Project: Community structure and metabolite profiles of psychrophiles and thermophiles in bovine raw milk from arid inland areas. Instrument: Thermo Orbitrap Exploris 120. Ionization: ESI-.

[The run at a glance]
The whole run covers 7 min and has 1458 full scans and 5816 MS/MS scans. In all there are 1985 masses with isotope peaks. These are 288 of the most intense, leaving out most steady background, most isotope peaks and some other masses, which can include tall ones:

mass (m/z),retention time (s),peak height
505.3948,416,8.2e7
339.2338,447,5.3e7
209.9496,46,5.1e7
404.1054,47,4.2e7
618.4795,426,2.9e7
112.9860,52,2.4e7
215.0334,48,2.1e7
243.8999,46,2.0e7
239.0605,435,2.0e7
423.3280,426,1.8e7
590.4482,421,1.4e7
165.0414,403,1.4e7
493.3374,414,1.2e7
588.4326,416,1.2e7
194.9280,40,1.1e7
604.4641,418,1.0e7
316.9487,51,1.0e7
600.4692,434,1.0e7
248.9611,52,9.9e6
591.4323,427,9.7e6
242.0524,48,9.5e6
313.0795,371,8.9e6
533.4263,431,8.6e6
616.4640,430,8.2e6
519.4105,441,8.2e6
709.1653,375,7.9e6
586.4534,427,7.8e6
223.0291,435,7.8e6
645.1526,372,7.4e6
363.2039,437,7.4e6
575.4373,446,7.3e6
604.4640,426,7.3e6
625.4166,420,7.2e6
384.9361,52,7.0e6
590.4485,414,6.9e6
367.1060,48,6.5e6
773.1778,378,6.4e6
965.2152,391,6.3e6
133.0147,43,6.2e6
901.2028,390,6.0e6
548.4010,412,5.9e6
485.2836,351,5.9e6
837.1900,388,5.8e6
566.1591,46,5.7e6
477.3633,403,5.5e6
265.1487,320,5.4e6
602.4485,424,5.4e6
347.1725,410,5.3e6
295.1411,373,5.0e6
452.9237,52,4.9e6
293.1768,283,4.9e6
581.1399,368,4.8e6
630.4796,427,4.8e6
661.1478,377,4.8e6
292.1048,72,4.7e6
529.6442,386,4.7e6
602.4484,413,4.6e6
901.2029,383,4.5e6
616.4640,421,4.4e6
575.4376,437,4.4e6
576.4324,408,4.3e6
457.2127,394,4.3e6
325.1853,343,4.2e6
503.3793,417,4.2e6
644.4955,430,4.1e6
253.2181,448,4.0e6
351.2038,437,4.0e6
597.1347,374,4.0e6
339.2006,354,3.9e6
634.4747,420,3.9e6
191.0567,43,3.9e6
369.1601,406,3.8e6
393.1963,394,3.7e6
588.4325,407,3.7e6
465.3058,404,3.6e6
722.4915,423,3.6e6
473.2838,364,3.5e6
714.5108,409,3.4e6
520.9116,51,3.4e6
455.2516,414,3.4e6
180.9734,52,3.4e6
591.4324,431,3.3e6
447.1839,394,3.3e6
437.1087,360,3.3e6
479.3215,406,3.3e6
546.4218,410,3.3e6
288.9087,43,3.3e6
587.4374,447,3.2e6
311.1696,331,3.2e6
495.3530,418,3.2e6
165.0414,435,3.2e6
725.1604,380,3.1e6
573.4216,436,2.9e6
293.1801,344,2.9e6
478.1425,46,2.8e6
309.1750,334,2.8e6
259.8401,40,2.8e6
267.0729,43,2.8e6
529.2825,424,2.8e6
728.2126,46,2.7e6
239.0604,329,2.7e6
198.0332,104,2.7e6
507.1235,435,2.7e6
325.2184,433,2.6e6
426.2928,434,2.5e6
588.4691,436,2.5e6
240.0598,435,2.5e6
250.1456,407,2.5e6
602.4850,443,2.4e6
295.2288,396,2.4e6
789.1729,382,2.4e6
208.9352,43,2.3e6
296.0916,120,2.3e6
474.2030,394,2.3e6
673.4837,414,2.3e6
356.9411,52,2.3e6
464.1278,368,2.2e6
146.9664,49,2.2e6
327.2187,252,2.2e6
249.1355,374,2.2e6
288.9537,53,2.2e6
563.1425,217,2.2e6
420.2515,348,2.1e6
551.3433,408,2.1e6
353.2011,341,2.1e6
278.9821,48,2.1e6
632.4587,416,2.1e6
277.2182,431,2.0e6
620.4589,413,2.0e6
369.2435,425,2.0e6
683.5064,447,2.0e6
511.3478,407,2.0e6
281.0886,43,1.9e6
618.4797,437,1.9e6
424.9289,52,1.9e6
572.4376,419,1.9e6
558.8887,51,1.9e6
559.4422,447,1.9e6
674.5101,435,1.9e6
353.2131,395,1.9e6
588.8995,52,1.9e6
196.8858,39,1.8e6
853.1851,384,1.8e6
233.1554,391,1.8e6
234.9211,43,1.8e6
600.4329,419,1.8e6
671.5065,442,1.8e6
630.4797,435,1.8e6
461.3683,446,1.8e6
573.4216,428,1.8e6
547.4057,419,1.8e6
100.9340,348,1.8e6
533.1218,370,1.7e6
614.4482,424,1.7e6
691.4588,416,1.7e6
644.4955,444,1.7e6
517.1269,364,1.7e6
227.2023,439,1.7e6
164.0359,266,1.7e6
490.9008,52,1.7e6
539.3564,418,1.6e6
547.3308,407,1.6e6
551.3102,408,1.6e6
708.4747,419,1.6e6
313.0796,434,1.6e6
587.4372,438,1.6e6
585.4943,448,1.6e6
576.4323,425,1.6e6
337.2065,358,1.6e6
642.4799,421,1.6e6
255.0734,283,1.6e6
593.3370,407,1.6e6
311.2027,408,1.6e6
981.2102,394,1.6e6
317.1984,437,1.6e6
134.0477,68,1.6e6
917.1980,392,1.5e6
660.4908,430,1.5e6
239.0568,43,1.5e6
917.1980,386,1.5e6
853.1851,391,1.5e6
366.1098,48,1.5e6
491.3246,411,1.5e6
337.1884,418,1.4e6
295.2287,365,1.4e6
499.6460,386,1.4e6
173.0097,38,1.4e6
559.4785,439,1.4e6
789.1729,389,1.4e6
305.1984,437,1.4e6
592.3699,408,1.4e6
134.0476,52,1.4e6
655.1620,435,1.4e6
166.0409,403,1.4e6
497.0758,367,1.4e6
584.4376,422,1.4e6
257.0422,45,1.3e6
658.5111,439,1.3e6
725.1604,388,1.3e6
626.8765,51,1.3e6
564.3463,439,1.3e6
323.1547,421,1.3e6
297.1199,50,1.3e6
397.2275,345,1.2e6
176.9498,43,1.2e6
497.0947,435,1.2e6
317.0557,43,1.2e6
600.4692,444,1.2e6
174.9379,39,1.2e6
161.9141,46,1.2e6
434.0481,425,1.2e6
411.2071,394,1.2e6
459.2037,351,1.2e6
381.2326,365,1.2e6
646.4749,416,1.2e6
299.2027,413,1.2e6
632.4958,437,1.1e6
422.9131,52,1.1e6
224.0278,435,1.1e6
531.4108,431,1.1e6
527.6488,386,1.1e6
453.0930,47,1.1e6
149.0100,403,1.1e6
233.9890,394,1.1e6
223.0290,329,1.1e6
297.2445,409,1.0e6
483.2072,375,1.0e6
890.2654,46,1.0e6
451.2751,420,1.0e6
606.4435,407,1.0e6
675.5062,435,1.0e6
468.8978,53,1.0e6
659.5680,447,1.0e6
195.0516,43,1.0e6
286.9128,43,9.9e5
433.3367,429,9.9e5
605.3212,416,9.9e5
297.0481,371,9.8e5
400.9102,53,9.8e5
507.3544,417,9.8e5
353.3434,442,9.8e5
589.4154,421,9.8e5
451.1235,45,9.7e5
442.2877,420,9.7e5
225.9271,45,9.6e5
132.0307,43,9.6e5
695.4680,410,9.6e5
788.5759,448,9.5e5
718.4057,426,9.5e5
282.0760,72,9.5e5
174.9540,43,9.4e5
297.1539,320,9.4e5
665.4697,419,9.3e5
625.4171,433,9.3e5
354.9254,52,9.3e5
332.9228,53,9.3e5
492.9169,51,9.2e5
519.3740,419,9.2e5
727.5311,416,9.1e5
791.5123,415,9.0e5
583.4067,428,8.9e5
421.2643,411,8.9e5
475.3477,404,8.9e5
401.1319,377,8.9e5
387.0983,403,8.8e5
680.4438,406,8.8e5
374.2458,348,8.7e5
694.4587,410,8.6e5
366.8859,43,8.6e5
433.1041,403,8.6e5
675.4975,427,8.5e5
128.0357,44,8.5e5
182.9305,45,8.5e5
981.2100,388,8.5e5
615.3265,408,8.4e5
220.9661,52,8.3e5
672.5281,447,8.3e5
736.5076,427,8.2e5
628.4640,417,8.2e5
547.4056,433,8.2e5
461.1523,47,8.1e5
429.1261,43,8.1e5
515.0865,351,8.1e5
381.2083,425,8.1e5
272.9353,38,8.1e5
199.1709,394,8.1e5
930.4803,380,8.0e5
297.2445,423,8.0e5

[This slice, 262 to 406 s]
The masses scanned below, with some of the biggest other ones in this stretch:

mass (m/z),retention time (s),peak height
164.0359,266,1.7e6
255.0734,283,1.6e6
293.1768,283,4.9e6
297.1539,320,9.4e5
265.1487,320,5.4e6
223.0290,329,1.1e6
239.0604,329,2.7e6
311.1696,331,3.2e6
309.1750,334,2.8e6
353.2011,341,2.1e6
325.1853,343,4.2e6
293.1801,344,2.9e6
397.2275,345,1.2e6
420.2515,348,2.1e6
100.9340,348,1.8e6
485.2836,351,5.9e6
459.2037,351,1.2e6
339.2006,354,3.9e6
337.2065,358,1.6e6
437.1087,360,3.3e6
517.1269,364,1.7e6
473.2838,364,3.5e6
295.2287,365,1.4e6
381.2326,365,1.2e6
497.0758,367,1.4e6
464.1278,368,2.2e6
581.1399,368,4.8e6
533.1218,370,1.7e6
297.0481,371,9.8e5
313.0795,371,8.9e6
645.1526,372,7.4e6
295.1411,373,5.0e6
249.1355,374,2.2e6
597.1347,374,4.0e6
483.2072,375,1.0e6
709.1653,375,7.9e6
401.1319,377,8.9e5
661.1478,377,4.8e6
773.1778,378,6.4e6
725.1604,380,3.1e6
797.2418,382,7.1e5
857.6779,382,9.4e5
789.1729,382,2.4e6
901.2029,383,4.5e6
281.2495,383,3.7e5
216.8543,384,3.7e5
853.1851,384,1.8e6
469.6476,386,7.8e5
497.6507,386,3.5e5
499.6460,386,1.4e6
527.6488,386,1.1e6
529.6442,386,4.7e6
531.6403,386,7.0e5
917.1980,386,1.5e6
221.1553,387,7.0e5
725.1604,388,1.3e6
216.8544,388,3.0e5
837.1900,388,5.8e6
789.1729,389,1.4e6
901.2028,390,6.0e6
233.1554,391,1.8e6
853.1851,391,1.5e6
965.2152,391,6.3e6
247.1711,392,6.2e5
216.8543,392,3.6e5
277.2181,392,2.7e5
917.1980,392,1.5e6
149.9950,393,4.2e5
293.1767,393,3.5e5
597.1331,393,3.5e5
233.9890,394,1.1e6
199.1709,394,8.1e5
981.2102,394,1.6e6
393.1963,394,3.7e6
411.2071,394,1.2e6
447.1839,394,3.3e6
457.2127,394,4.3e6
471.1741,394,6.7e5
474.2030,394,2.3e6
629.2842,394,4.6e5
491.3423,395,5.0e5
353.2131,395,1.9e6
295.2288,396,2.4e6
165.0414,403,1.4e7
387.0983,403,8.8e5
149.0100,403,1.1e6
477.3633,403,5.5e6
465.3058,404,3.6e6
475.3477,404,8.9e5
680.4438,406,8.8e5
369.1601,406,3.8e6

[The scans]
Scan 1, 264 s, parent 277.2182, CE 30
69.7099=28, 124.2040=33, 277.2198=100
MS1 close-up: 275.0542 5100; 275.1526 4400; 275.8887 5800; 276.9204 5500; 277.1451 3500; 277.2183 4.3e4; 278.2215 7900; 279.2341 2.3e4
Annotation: Tentative composition C18H29O2-. This scan alone may not settle the call.

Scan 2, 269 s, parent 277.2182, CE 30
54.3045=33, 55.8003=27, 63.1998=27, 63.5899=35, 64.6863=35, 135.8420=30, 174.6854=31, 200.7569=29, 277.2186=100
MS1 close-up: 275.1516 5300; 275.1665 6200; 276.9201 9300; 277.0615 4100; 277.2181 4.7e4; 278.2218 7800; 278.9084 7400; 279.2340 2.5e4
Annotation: Composition C18H29O2-; not identified further. This scan alone may not settle the call. Some main peaks are unassigned, so the spectrum may be mixed.

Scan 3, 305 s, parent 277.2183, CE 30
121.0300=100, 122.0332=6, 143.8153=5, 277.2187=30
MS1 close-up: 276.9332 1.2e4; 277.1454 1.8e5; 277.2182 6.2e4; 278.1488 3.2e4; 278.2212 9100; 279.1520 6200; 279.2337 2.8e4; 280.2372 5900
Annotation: Composition C18H29O2-; not identified further.
Peak assignments: 121.0300: C7H5O2-; 277.2187: C18H29O2- precursor
Candidates for C18H30O2 [M-H]-, with the chance of each: 4-dodecylbenzene-1,3-diol, CCCCCCCCCCCCc1ccc(O)cc1O: 0.11; not listed: 0.89

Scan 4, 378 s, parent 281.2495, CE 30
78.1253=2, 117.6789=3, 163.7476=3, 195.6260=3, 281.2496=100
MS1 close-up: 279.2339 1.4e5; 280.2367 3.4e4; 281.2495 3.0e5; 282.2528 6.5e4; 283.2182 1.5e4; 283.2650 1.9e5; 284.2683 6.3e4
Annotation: Composition C18H33O2-; not identified further. This scan alone may not settle the call.

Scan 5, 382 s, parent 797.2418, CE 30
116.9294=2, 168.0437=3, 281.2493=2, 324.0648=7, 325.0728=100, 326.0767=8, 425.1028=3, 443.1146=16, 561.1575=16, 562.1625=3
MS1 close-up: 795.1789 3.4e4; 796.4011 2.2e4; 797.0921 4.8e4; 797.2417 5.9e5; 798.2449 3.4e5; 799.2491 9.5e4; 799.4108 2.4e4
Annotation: Tentative composition C50H37O10-.
Peak assignments: 325.0728: C18H13O6-; 443.1146: C26H19O7-; 561.1575: C34H25O8-
Candidates for C50H38O10 [M-H]-, with the chance of each: O=C(Cc1ccccc1)Oc1c(OC(=O)Cc2ccccc2)c(-c2ccc(O)cc2)c(OC(=O)Cc2ccccc2)c(OC(=O)Cc2ccccc2)c1-c1ccc(O)cc1: 0.38; not listed: 0.62

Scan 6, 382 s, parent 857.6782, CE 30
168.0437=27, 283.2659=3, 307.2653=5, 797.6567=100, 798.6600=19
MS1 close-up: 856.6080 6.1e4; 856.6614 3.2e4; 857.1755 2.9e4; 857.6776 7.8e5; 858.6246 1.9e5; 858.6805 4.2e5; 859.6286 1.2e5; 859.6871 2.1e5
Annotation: Lipid: SM 42:2;O2 (C47H93N2O6P, [M+HCOO]-).
Peak assignments: 168.0437: C4H11NO4P-; 307.2653: C20H35O2-; 797.6567: C46H90N2O6P- loss of C2H4O2

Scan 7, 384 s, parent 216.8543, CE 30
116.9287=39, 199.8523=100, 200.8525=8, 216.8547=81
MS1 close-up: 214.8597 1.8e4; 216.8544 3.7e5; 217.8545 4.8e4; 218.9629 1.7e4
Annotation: Reads as inorganic or metal-containing ion.

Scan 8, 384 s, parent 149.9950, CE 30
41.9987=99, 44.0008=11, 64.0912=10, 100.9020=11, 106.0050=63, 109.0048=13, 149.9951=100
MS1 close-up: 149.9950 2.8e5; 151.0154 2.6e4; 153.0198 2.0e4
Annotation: Likely formula C5HN3O3 ([M-H]-, ion C5N3O3-).

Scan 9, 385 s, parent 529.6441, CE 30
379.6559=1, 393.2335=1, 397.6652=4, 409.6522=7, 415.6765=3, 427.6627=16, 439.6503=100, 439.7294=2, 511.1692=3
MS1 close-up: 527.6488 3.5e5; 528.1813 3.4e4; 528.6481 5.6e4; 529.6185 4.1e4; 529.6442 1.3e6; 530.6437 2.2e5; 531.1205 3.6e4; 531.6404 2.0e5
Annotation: Reads as inorganic or metal-containing ion.

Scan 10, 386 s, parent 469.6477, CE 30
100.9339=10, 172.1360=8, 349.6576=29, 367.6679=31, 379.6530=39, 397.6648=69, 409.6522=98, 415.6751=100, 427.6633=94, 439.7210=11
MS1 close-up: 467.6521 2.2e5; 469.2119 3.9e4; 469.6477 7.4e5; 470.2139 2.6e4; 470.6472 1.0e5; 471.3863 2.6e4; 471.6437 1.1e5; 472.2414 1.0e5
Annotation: Reads as inorganic or metal-containing ion.

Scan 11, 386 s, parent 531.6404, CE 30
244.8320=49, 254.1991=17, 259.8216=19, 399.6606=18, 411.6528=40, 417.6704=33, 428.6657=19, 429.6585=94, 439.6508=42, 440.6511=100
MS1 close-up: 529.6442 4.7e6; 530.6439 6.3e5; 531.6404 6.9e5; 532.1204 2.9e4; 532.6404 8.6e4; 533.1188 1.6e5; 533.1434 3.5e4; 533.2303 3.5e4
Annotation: Reads as inorganic or metal-containing ion.

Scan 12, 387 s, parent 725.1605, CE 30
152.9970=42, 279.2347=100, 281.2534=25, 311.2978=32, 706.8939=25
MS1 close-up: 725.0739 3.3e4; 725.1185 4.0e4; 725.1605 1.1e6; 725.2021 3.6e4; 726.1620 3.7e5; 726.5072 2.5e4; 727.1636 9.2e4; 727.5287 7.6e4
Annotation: Tentative composition C31H33O20-. This scan alone may not settle the call. Some main peaks are unassigned, so the spectrum may be mixed.

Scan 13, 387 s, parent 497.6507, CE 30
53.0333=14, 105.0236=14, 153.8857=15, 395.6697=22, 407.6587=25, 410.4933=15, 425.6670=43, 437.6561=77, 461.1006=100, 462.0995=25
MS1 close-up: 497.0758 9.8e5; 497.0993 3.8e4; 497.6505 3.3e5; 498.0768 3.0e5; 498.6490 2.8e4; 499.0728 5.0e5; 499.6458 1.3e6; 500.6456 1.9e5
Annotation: Reads as inorganic or metal-containing ion. The spectrum may be mixed.

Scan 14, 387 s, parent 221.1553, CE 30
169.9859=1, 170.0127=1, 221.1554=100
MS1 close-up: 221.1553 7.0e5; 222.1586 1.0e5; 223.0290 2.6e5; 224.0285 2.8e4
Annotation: Tentative composition C14H21O2-. This scan alone may not settle the call.

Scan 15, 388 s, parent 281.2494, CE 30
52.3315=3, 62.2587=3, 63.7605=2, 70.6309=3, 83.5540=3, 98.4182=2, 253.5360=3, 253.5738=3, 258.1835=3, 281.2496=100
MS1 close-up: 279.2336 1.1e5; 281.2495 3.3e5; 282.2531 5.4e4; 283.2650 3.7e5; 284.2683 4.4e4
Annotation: Composition C18H33O2-; not identified further. This scan alone may not settle the call.

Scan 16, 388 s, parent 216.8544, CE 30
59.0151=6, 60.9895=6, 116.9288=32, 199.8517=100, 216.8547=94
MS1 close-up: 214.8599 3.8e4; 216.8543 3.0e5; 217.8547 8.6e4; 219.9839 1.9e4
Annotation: Reads as inorganic or metal-containing ion.

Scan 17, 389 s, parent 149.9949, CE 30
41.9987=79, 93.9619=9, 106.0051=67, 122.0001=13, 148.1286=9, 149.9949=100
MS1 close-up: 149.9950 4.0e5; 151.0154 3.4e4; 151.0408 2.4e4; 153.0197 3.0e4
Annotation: Likely formula C5HN3O3 ([M-H]-, ion C5N3O3-).

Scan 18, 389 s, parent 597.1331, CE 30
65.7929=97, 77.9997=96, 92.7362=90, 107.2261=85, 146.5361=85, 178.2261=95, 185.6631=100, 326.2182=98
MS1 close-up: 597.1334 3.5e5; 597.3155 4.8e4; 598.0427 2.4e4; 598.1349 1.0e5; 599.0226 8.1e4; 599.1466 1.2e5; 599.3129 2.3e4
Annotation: Tentative composition C34H26ClO8-. This ion alone may not settle the call. Some main peaks are unassigned, so the spectrum may be mixed.

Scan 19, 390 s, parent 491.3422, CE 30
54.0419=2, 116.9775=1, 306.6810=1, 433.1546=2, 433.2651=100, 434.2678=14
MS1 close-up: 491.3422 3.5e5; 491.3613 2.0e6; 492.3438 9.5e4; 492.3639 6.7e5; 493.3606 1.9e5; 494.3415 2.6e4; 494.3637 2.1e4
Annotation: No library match. Candidate ion formulas, none certain: C27H47N4O2S-, score 0.16. The spectrum may be mixed.

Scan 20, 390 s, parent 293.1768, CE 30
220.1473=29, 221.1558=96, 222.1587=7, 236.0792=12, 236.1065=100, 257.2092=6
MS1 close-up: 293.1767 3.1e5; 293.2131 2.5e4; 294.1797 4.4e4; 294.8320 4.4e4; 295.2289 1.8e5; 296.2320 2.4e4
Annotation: [M-H]- of C17H26O4; a weak lead is CC(C)(C)C1=CC(O)(CCC(=O)O)C=C(C(C)(C)C)C1=O or something close to it.
Peak assignments: 220.1473: C14H20O2-•; 221.1558: C14H21O2- loss of C3H4O2; 236.1065: C13H16O4-•
Candidates for C17H26O4 [M-H]-, with the chance of each: CC(C)(C)C1=CC(O)(CCC(=O)O)C=C(C(C)(C)C)C1=O: 0.40; 2-(3,5-ditert-butyl-4-hydroxyphenoxy)propanoic acid, CC(Oc1cc(C(C)(C)C)c(O)c(C(C)(C)C)c1)C(=O)O: 0.10; not listed: 0.50

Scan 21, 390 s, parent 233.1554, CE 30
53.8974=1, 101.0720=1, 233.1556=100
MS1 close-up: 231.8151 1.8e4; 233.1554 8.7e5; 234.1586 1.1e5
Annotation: Tentative composition C15H21O2-. This scan alone may not settle the call.

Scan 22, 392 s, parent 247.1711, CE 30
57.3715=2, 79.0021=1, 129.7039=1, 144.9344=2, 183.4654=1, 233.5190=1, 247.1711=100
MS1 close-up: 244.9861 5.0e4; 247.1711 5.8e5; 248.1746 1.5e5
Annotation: Composition C16H23O2-; not identified further. This ion alone may not settle the call.

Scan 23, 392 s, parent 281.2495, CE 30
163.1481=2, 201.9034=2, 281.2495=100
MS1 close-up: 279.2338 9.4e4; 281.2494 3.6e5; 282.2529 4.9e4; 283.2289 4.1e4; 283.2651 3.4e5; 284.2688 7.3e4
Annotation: Composition C18H33O2-; not identified further. This scan alone may not settle the call.

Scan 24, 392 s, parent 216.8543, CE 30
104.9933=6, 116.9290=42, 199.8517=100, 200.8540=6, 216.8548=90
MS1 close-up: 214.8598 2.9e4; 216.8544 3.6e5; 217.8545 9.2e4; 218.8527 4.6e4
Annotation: Reads as inorganic or metal-containing ion.

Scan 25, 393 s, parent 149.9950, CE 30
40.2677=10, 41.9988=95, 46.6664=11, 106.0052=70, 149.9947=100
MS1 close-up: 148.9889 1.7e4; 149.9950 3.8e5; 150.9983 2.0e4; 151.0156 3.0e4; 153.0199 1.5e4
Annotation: Likely formula C5HN3O3 ([M-H]-, ion C5N3O3-).

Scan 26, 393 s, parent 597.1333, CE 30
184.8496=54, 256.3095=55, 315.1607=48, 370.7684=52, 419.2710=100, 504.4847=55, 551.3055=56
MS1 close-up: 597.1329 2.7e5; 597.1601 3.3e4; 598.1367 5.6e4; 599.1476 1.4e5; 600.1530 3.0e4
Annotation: Tentative composition C34H26ClO8-. This ion alone may not settle the call. Some main peaks are unassigned, so the spectrum may be mixed.

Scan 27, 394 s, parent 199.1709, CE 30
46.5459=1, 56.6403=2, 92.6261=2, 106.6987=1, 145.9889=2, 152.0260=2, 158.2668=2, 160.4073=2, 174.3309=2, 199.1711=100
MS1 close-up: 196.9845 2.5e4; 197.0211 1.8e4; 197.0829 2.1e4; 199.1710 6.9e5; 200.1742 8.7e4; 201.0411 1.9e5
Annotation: Composition C12H23O2-; not identified further. This scan alone may not settle the call.

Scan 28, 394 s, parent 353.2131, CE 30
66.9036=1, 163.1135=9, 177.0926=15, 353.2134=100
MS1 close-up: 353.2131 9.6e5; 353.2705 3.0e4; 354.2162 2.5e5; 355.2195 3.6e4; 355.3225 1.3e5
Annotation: Likely formula C23H30O3 ([M-H]-, ion C23H29O3-).
Peak assignments: 163.1135: C11H15O-; 177.0926: C11H13O2-; 353.2134: C23H29O3- precursor
Candidates for C23H30O3 [M-H]-, with the chance of each: Cc1cc(C(C)(C)C)cc(Cc2cc(C(C)(C)C)cc(C=O)c2O)c1O: 0.28; not listed: 0.72

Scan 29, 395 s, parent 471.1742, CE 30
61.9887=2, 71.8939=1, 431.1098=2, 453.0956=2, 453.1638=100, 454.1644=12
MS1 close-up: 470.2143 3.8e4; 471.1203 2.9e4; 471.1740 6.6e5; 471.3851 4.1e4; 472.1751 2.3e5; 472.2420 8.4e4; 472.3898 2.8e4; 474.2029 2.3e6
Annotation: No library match. Candidate ion formulas, none certain: C19H27N4O10-, score 0.08. Neutral losses: H2O to 453.1638.

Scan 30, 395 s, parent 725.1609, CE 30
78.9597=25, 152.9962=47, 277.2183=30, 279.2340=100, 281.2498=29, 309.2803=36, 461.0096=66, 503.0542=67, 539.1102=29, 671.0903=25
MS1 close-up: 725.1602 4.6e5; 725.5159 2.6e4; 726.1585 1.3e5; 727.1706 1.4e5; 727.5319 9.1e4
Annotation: Tentative composition C31H33O20-. This scan alone may not settle the call.

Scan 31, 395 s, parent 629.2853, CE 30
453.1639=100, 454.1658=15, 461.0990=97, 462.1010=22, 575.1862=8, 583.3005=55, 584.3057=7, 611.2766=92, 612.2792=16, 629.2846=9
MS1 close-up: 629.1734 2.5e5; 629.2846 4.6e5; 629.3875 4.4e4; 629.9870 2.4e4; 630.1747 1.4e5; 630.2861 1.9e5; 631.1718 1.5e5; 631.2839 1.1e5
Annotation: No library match. No formula scored well. Neutral losses: H2O to 611.2766.

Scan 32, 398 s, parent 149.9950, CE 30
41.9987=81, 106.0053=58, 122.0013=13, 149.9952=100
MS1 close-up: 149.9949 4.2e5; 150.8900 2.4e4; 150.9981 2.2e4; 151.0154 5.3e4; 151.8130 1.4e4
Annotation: Likely formula C5HN3O3 ([M-H]-, ion C5N3O3-).

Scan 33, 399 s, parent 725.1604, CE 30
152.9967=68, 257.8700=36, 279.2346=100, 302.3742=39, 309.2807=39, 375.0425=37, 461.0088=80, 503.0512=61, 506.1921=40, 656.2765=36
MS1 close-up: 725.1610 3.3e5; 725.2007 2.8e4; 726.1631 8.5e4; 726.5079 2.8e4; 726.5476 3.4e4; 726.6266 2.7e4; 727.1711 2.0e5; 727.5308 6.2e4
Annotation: Tentative composition C31H33O20-. This scan alone may not settle the call.

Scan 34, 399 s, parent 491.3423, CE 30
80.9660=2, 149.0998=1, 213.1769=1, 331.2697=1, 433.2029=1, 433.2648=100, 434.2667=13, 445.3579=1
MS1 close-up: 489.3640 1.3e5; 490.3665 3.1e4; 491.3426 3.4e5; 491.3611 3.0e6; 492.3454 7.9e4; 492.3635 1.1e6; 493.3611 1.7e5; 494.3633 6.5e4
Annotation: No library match. Candidate ion formulas, none certain: C27H47N4O2S-, score 0.39. The spectrum may be mixed.

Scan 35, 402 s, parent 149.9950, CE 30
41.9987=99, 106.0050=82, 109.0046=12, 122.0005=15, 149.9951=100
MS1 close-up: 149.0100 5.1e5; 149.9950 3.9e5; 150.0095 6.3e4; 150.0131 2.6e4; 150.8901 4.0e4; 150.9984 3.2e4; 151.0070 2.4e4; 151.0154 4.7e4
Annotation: Likely formula C5HN3O3 ([M-H]-, ion C5N3O3-).

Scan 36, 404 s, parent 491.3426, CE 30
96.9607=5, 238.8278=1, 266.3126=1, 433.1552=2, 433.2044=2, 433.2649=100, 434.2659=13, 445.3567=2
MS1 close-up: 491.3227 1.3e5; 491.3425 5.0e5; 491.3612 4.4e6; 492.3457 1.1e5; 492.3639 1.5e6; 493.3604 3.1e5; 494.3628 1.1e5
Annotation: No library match. Candidate ion formulas, none certain: C26H51O6S-, score 0.23. The spectrum may be mixed.

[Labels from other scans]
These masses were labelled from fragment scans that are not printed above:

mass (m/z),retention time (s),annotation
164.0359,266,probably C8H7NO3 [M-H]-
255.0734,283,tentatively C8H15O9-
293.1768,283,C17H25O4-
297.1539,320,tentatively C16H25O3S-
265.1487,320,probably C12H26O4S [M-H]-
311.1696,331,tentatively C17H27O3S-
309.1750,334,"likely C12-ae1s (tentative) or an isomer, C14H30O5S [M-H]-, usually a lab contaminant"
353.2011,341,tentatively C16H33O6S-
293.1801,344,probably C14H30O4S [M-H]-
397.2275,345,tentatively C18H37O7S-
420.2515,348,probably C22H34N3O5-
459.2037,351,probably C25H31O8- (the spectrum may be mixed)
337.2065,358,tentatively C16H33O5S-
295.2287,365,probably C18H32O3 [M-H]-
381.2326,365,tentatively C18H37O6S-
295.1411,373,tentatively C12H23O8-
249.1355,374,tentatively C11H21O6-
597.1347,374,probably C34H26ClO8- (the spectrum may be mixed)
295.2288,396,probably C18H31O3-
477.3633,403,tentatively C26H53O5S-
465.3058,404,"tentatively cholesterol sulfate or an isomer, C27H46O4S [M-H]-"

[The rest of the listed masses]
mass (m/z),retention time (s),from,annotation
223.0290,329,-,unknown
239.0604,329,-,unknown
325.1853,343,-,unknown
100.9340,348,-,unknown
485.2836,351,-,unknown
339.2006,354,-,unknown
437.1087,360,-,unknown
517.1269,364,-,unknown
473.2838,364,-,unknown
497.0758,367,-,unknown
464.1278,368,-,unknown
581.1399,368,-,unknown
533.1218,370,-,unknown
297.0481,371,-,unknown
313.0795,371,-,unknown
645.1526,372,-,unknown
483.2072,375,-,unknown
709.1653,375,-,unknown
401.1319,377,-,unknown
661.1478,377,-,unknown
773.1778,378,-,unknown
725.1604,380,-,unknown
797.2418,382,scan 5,tentatively C50H37O10-
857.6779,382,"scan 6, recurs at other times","SM 42:2;O2, C47H93N2O6P [M+HCOO]- (perhaps background, or a peak's tail)"
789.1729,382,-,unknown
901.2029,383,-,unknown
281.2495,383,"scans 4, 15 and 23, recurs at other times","probably C18H33O2- (perhaps background, or a peak's tail)"
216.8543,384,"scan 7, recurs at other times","probably an inorganic or metal-containing ion (perhaps background, or a peak's tail)"
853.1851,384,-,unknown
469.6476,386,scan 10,probably an inorganic or metal-containing ion
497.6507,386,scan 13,probably an inorganic or metal-containing ion
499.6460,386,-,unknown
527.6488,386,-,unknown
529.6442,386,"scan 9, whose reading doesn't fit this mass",unknown
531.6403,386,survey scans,probably an isotope peak of 529.6442
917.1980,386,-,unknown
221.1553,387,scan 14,tentatively C14H21O2-
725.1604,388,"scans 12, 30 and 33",tentatively C31H33O20- (the spectrum may be mixed)
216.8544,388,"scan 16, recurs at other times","probably an inorganic or metal-containing ion (perhaps background, or a peak's tail)"
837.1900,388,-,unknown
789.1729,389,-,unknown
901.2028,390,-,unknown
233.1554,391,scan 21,tentatively C15H21O2-
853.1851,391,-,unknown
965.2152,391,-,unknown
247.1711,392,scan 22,probably C16H23O2-
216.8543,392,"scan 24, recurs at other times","probably an inorganic or metal-containing ion (perhaps background, or a peak's tail)"
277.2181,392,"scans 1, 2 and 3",tentatively C18H29O2-
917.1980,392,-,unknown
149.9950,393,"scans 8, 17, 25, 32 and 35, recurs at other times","probably C5HN3O3 [M-H]- (perhaps background, or a peak's tail)"
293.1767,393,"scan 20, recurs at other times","tentatively CC(C)(C)C1=CC(O)(CCC(=O)O)C=C(C(C)(C)C)C1=O or an isomer, C17H26O4 [M-H]-, usually a lab contaminant (perhaps background, or a peak's tail)"
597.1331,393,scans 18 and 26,tentatively C34H26ClO8- (the spectrum may be mixed)
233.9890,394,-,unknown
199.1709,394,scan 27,probably C12H23O2-
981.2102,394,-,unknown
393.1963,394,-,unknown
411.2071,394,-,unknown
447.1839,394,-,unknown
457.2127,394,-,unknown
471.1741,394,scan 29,unknown
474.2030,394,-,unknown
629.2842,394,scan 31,unknown
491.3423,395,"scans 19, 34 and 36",unknown
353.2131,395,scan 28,probably C23H30O3 [M-H]-
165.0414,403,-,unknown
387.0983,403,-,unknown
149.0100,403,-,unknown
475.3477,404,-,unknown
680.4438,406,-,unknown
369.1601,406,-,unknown